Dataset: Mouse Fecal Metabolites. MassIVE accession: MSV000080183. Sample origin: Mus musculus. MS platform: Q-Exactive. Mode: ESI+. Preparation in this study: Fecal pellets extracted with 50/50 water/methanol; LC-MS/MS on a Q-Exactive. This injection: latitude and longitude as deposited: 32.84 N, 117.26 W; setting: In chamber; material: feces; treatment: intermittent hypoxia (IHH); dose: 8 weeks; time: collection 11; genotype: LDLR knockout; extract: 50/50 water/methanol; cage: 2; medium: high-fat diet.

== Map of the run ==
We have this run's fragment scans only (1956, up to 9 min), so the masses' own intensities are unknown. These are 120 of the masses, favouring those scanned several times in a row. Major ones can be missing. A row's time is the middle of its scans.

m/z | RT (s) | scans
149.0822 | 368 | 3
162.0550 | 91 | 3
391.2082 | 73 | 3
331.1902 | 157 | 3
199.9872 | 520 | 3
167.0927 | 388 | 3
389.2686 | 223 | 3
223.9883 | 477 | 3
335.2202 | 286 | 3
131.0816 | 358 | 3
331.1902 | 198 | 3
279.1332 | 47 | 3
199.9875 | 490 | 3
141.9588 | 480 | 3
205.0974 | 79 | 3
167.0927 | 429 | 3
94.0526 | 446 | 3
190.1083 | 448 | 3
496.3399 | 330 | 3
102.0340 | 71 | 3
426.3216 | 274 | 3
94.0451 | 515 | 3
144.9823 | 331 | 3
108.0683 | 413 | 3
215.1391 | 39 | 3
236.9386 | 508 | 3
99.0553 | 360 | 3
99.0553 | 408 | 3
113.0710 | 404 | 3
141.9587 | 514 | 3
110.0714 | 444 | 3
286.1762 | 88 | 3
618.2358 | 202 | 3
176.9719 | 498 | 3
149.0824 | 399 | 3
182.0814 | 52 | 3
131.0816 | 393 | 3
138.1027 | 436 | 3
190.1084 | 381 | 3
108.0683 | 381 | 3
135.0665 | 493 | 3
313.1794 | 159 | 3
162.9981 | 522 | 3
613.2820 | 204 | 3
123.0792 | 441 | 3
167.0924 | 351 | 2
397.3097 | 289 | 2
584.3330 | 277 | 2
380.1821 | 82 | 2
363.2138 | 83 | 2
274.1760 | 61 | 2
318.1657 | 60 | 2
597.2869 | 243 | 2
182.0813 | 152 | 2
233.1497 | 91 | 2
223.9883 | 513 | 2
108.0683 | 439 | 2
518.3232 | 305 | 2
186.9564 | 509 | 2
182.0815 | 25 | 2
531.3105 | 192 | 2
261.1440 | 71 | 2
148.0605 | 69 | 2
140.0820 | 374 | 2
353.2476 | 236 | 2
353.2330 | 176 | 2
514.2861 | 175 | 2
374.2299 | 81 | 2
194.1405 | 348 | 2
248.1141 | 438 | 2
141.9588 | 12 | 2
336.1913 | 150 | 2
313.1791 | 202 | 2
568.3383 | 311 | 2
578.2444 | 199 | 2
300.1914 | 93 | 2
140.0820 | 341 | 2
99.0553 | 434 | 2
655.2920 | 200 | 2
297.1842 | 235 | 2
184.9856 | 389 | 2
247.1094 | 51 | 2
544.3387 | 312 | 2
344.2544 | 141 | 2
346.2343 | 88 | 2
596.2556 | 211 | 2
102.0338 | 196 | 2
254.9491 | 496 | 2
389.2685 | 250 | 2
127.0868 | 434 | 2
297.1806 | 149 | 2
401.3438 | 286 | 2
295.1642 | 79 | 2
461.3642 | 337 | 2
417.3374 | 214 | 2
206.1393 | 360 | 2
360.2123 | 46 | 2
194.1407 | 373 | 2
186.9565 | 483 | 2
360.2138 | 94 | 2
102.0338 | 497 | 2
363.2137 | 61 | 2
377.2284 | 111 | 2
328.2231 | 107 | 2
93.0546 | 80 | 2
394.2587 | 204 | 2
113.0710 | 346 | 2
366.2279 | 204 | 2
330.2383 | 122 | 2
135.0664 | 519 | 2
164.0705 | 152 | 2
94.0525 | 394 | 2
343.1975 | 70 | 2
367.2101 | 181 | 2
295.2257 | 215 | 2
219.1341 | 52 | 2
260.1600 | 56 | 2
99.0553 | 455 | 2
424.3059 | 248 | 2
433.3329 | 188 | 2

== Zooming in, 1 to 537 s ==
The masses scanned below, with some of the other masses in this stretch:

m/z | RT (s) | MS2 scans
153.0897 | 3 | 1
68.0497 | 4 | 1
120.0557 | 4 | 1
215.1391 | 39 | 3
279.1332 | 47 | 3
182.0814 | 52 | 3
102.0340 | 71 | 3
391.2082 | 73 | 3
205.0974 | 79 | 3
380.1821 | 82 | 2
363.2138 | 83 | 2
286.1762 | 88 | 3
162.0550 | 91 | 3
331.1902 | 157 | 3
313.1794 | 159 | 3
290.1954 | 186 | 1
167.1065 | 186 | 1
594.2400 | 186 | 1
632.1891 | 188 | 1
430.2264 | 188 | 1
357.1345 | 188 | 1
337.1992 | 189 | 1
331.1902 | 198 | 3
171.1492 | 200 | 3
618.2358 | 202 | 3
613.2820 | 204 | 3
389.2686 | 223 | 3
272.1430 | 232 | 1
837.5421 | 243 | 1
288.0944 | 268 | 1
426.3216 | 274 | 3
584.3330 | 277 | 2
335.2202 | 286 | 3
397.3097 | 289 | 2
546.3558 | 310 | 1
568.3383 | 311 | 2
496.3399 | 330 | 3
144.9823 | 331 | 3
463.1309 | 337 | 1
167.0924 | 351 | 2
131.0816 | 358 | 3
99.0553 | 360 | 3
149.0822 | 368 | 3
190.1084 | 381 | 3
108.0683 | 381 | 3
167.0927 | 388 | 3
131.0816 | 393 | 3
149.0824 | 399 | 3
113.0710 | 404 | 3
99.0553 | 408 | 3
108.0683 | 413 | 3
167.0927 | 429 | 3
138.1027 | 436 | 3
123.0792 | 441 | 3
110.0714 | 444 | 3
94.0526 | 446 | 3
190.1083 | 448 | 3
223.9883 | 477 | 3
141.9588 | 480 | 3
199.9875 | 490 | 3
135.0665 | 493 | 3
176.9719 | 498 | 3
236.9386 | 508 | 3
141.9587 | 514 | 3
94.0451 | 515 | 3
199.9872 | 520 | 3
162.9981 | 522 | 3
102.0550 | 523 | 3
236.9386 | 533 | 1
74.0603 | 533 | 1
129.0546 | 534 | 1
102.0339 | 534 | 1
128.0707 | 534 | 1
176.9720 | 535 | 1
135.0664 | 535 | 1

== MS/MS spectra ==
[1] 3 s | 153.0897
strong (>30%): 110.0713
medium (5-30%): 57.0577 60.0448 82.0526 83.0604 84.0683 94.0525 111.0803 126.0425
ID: Likely inorganic or metal-containing ion. A better scan would help confirm this.

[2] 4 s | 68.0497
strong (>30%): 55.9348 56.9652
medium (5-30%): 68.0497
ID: Best ion formula, uncertain: C4H6N+. Possibly formed in the source. Much of the strong signal is not assigned to this ion.

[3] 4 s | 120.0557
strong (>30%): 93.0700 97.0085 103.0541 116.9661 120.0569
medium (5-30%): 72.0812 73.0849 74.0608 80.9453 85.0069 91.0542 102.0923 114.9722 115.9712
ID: Ion formula C6H6N3+; adduct and structure open. A better scan would help confirm this. Much of the strong signal is not assigned to this ion.

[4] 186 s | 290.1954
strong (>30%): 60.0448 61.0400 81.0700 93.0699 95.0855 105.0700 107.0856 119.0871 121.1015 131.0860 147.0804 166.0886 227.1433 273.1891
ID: Best ion formula, uncertain: C14H28NO5+. A better scan would help confirm this.
Annotated peaks:
147.0804 = C10H11O+
131.0860 = C10H11+
121.1015 = C9H13+
107.0856 = C8H11+
105.0700 = C8H9+
95.0855 = C7H11+
93.0699 = C7H9+
81.0700 = C6H9+

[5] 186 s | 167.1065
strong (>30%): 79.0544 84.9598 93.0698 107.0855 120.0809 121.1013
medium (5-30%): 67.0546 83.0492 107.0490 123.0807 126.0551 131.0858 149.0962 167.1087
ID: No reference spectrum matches. No confident formula. Precursor loses H2O to 149.0962, 2 H2O to 131.0858, CH2O2 to 121.1013, C2H4O2 to 107.0855. Low-mass fragments fit 121.1013 C9H13+, 120.0809 C8H10N+, 107.0855 C8H11+, 93.0698 C7H9+, 79.0544 C6H7+, 67.0546 C5H7+.

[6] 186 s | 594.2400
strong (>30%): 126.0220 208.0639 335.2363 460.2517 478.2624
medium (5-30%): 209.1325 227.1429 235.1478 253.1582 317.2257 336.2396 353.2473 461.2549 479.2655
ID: Ion C26H44NO10S2+, likely [M+H]+ of C26H43NO10S2; structure open.
Annotated peaks:
478.2624 = C22H40NO10+
460.2517 = C22H38NO9+
353.2473 = C24H33O2+
335.2363 = C24H31O+
317.2257 = C24H29+
253.1582 = C18H21O+
235.1478 = C18H19+
227.1429 = C16H19O+
209.1325 = C16H17+
208.0639 = C7H14NO4S+
126.0220 = C2H8NO3S+

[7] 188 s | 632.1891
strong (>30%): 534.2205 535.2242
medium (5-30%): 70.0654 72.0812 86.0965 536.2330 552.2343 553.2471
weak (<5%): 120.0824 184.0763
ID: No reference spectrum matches. No confident formula. Precursor loses SO3 to 552.2343. Low-mass fragments fit 86.0965 C5H12N+, 72.0812 C4H10N+, 70.0654 C4H8N+.

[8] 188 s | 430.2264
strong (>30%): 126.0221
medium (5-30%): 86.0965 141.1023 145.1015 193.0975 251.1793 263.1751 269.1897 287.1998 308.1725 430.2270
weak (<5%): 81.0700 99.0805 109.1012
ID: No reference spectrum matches. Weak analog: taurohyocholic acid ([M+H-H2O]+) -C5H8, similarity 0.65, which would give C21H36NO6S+. No confident formula. Low-mass fragments fit 145.1015 C11H13+, 86.0965 C5H12N+.

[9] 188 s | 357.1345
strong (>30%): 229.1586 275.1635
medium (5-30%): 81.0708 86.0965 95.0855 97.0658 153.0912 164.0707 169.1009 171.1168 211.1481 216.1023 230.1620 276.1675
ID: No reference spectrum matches. No confident formula. Low-mass fragments fit 171.1168 C13H15+, 169.1009 C13H13+, 97.0658 C6H9O+, 95.0855 C7H11+, 86.0965 C5H12N+, 81.0708 C6H9+.

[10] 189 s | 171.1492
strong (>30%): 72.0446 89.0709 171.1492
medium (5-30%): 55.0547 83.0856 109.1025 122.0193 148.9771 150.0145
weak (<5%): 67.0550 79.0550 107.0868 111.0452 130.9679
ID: [M+H]+ of C9H18N2O; best candidate, uncertain: 3-Cyclohexyl-1,1-dimethylurea, CN(C)C(=O)NC1CCCCC1.
Candidates for C9H18N2O [M+H]+, with the chance of each:
62% 3-Cyclohexyl-1,1-dimethylurea, CN(C)C(=O)NC1CCCCC1
38% other
Annotated peaks:
171.1492 = C9H19N2O+ (precursor)
89.0709 = C3H9N2O+ (C6H10 lost)
83.0856 = C6H11+ (C3H8N2O lost)
79.0550 = C6H7+
72.0446 = C3H6NO+ (C6H13N lost)
67.0550 = C5H7+
55.0547 = C4H7+

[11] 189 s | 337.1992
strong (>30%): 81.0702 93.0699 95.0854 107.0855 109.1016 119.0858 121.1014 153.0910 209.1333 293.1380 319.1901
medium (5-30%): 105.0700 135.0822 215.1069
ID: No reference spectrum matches. No confident formula. Precursor loses H2O to 319.1901. Low-mass fragments fit 121.1014 C9H13+, 119.0858 C9H11+, 109.1016 C8H13+, 107.0855 C8H11+, 105.0700 C8H9+, 95.0854 C7H11+, 93.0699 C7H9+, 81.0702 C6H9+.

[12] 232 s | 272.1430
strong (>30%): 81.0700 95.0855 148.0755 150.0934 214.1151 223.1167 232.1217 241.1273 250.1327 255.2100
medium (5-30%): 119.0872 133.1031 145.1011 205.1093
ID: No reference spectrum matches. No confident formula. Low-mass fragments fit 95.0855 C7H11+, 81.0700 C6H9+.

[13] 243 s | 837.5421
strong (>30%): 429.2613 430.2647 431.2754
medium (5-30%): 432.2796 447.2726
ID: Best ion formula, uncertain: C48H76NaO10+. What was isolated is the M+2 isotope of that ion.

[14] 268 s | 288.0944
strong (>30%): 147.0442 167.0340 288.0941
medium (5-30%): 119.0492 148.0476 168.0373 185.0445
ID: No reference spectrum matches. No confident formula.

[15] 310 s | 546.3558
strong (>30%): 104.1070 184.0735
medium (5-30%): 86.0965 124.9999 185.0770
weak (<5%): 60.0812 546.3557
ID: Level 3: LPC 20:3 | C28H52NO7P | [M+H]+. Double-bond position and branching are not determined.
Annotated peaks:
546.3557 = C28H53NO7P+ (precursor)
184.0735 = C5H15NO4P+
124.9999 = C2H6O4P+
104.1070 = C5H14NO+
86.0965 = C5H12N+
60.0812 = C3H10N+

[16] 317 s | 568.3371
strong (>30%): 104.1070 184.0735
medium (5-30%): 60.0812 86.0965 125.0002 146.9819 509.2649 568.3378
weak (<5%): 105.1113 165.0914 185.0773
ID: Appears at about the same time as scan 15, and together they fit one molecule, C28H52NO7P, as [M+H]+ there and [M+Na]+ here. Without that clue: Tentatively the lipid LPC 22:6 (C30H50NO7P, [M+H]+).
Annotated peaks:
568.3378 = C30H51NO7P+ (precursor)
509.2649 = C27H42O7P+ (C3H9N lost)
184.0735 = C5H15NO4P+
165.0914 = C10H13O2+
125.0002 = C2H6O4P+
104.1070 = C5H14NO+
86.0965 = C5H12N+
60.0812 = C3H10N+

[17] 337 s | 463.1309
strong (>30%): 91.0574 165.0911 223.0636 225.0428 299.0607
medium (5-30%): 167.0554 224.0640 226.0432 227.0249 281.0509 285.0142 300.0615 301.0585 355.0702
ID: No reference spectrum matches. No confident formula.

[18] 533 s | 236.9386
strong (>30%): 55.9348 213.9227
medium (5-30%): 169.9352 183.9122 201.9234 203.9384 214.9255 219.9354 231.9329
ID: Likely inorganic or metal-containing ion.

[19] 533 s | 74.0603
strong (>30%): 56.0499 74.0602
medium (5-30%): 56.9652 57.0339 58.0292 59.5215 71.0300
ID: Ion C3H8NO+, likely [M+H]+ of C3H7NO; structure open.
Candidates for C3H7NO [M+H]+, with the chance of each:
26% Aminoacetone, CC(=O)CN
4% Propanamide, CCC(N)=O
3% 3-Aminopropanal, NCCC=O
67% other
Annotated peaks:
74.0602 = C3H8NO+ (precursor)
58.0292 = C2H4NO+ (CH4 lost)
57.0339 = C3H5O+ (NH3 lost)
56.0499 = C3H6N+ (H2O lost)

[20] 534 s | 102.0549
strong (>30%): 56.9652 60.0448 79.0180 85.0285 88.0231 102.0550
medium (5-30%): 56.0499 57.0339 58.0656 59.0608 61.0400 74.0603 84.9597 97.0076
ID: Ion formula C4H8NO2+; adduct and structure open.

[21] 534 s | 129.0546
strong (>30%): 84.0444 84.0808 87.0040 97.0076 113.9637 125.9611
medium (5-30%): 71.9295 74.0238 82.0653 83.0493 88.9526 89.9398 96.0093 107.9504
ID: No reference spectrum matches. No confident formula. Precursor loses CH2O2 to 83.0493. Low-mass fragments fit 84.0444 C4H6NO+, 74.0238 C2H4NO2+.

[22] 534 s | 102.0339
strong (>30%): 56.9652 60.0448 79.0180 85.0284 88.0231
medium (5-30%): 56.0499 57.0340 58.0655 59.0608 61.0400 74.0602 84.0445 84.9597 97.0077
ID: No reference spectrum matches. No confident formula.

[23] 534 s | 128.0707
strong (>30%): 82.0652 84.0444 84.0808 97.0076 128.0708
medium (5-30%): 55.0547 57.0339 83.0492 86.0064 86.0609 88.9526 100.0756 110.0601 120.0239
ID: Ion C6H10NO2+, likely [M+H]+ of C6H9NO2; structure open.
Candidates for C6H11NO3 [M+H-H2O]+, with the chance of each:
10% Allysine, NC(CCCC=O)C(=O)O
5% 5-oxo-norleucine, CC(=O)CCC(N)C(=O)O
85% other
Annotated peaks:
128.0708 = C6H10NO2+ (precursor)
110.0601 = C6H8NO+ (H2O lost)
100.0756 = C5H10NO+ (CO lost)
86.0609 = C4H8NO+ (C2H2O lost)
84.0808 = C5H10N+ (CO2 lost)
84.0444 = C4H6NO+ (C2H4O lost)
83.0492 = C5H7O+ (CH3NO lost)
82.0652 = C5H8N+ (CH2O2 lost)
57.0339 = C3H5O+ (C3H5NO lost)
55.0547 = C4H7+ (C2H3NO2 lost)

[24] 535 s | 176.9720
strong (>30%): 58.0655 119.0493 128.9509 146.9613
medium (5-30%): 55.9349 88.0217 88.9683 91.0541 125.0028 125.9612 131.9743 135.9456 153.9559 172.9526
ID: Likely inorganic or metal-containing ion.

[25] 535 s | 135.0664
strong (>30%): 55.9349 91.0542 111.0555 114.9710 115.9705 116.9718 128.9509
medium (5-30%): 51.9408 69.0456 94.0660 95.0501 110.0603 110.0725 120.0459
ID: Ion formula C6H7N4+; adduct and structure open. A better scan would help confirm this. Much of the strong signal is not assigned to this ion.

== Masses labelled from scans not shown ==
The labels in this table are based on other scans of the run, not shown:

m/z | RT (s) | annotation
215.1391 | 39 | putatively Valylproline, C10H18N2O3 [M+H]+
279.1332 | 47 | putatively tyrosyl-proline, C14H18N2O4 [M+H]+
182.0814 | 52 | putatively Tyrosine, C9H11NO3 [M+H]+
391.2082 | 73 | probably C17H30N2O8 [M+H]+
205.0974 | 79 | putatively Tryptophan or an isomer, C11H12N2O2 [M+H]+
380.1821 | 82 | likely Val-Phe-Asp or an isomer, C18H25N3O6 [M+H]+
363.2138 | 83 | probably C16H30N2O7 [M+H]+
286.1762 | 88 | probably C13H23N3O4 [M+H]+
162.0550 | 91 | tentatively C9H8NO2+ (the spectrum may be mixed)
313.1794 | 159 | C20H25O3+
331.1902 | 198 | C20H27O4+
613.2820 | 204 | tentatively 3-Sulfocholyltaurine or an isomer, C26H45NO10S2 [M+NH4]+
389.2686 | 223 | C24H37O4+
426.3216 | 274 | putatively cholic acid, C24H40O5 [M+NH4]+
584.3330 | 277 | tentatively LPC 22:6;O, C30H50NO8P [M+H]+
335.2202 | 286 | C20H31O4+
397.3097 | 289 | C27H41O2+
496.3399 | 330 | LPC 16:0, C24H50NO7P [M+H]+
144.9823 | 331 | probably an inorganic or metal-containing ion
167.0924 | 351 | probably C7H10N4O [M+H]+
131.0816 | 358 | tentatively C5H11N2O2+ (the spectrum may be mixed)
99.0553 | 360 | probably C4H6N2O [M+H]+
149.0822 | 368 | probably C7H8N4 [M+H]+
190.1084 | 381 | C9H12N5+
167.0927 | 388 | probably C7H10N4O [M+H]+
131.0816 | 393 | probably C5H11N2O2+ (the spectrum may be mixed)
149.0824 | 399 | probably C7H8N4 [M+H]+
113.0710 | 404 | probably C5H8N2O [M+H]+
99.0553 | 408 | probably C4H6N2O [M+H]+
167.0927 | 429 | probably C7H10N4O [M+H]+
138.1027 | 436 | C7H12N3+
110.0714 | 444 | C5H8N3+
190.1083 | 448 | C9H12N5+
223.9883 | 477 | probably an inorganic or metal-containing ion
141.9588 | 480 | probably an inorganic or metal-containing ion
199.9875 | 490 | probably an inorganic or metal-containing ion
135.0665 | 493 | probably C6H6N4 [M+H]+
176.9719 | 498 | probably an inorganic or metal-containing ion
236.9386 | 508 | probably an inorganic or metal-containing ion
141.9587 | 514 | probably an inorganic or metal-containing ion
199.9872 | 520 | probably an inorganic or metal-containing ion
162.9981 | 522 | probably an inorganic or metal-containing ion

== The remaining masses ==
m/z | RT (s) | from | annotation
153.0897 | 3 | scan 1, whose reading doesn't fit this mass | unassigned
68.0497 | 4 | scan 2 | tentatively C4H6N+ (the spectrum may be mixed)
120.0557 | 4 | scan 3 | probably C6H6N3+ (the spectrum may be mixed)
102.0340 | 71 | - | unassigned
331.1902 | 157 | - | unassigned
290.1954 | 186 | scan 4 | tentatively C14H28NO5+
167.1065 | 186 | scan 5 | unassigned
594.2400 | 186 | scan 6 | probably C26H43NO10S2 [M+H]+
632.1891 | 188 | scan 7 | unassigned
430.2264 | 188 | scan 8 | unassigned
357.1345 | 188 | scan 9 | unassigned
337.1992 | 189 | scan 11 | unassigned
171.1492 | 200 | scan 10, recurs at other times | tentatively 3-Cyclohexyl-1,1-dimethylurea, C9H18N2O [M+H]+ (perhaps background, or a peak's tail)
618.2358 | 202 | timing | probably [M+Na]+ of the molecule that gives 613.2820 (tentatively 3-Sulfocholyltaurine or an isomer)
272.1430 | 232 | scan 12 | unassigned
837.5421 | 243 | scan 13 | perhaps an isotope peak of C48H76NaO10+
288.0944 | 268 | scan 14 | unassigned
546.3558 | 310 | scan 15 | LPC 20:3, C28H52NO7P [M+H]+
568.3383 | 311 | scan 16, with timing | tentatively LPC 22:6, C30H50NO7P [M+H]+, though it may just be [M+Na]+ of the molecule that gives 546.3558 (LPC 20:3)
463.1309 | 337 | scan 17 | unassigned
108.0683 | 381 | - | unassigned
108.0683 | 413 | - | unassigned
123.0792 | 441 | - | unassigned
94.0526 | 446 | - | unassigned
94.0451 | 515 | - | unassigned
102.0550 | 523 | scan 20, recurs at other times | probably C4H8NO2+ (perhaps background, or a peak's tail)
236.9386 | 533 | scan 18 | probably an inorganic or metal-containing ion
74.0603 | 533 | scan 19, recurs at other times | probably C3H7NO [M+H]+ (perhaps background, or a peak's tail)
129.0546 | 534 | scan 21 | unassigned
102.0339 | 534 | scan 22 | unassigned
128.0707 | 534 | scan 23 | probably C6H9NO2 [M+H]+
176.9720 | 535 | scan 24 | probably an inorganic or metal-containing ion
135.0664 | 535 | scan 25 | probably C6H7N4+ (the spectrum may be mixed)

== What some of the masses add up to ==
- At 204 s, 2 masses probably come from one molecule, tentatively 3-Sulfocholyltaurine or an isomer (C26H45NO10S2): 613.2820 [M+NH4]+ and 618.2358 [M+Na]+.